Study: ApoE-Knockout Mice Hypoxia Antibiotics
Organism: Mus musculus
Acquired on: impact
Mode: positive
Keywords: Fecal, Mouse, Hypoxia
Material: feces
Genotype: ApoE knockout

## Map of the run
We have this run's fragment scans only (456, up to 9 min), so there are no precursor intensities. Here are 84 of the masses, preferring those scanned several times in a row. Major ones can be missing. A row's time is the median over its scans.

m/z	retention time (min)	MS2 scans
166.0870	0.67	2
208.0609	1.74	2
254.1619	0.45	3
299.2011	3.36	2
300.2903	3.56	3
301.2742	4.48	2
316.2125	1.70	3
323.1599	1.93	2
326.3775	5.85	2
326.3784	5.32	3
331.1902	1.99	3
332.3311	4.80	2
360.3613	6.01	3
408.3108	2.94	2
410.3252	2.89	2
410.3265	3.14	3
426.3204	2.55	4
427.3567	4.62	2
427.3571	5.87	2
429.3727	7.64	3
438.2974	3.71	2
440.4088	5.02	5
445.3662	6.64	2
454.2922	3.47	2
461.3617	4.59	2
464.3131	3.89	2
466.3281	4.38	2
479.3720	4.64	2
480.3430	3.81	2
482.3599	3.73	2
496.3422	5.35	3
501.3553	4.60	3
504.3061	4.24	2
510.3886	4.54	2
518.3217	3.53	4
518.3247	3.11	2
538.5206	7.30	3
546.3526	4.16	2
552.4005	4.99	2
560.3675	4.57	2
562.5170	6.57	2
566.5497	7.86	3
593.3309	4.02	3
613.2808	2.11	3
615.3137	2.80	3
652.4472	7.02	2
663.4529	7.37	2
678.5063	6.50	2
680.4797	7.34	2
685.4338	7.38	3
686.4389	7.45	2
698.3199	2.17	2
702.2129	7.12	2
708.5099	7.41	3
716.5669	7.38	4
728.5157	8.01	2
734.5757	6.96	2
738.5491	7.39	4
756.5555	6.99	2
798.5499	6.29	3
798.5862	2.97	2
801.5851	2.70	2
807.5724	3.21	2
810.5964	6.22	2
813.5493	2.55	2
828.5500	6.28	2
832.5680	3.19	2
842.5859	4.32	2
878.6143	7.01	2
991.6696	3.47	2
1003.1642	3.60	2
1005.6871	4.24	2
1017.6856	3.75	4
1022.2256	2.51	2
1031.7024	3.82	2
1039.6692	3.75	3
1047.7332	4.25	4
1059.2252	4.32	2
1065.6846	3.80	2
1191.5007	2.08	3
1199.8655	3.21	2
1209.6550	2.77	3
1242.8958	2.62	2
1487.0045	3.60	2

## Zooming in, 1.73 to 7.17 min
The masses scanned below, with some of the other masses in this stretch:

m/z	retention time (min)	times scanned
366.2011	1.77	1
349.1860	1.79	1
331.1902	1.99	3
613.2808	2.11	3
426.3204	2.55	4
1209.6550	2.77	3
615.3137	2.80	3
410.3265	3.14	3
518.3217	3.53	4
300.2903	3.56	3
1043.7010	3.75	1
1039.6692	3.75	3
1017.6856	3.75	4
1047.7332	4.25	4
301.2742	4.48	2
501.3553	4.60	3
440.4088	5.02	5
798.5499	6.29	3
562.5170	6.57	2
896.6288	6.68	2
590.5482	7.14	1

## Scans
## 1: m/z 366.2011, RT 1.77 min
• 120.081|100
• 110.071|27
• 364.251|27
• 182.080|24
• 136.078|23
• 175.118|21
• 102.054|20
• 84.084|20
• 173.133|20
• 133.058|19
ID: Tentative composition C18H28N3O5+.

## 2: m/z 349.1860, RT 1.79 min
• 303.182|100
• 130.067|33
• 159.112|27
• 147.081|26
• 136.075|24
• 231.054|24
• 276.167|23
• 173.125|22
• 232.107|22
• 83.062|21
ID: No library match. No formula scored well. Losses from the precursor: CH2O2 to 303.182.

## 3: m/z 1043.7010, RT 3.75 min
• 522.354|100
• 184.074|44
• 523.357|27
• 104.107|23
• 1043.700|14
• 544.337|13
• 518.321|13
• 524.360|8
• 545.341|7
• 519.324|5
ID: Ion formula C52H105N2O14P2+; adduct and structure open. Much of the strong signal is not assigned to this ion.

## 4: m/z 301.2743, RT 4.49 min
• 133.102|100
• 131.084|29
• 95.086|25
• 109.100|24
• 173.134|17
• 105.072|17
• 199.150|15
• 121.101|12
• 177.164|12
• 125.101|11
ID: Tentative composition C18H37O3+. A better scan would help confirm this.

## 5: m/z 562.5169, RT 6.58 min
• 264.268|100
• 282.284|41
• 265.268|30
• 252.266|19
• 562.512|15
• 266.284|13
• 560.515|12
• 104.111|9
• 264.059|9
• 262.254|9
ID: Likely the lipid Cer 36:3;O2 (C36H67NO3, [M+H]+). Confidence 0.80.
Peak assignments: m/z 266.284 C18H36N+ | m/z 264.268 C18H34N+ | m/z 262.254 C18H32N+

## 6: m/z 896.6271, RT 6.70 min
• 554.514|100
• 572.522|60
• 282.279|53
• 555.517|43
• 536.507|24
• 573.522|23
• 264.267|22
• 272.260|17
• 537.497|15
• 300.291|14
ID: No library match. No formula scored well. Losses from the precursor: C12H20O10 to 572.522.

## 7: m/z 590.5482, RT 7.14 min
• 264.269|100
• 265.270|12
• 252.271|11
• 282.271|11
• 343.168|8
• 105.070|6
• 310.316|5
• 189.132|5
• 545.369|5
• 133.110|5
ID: Likely the lipid Cer 38:3;O2 (C38H71NO3, [M+H]+). Confidence 0.76.
Peak assignments: m/z 264.269 C18H34N+ | m/z 105.070 C8H9+

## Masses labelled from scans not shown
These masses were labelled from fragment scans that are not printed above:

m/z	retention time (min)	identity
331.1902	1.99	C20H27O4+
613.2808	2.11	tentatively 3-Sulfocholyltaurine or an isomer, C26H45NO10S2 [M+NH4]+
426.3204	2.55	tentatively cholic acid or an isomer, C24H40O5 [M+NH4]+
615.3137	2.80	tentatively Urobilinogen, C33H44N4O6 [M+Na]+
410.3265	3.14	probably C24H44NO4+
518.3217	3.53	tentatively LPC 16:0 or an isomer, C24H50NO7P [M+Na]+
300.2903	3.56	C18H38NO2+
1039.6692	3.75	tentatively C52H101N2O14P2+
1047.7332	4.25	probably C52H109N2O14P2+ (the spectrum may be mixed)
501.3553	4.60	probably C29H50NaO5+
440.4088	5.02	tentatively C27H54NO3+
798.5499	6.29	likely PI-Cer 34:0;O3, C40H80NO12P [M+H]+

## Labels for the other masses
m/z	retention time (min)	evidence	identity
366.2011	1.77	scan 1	tentatively C18H28N3O5+
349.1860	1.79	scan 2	unknown
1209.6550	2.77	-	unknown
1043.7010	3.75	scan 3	probably C52H105N2O14P2+ (the spectrum may be mixed)
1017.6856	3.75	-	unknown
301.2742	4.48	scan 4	tentatively C18H37O3+
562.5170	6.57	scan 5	likely Cer 36:3;O2, C36H67NO3 [M+H]+
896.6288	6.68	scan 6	unknown
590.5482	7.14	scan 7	likely Cer 38:3;O2, C38H71NO3 [M+H]+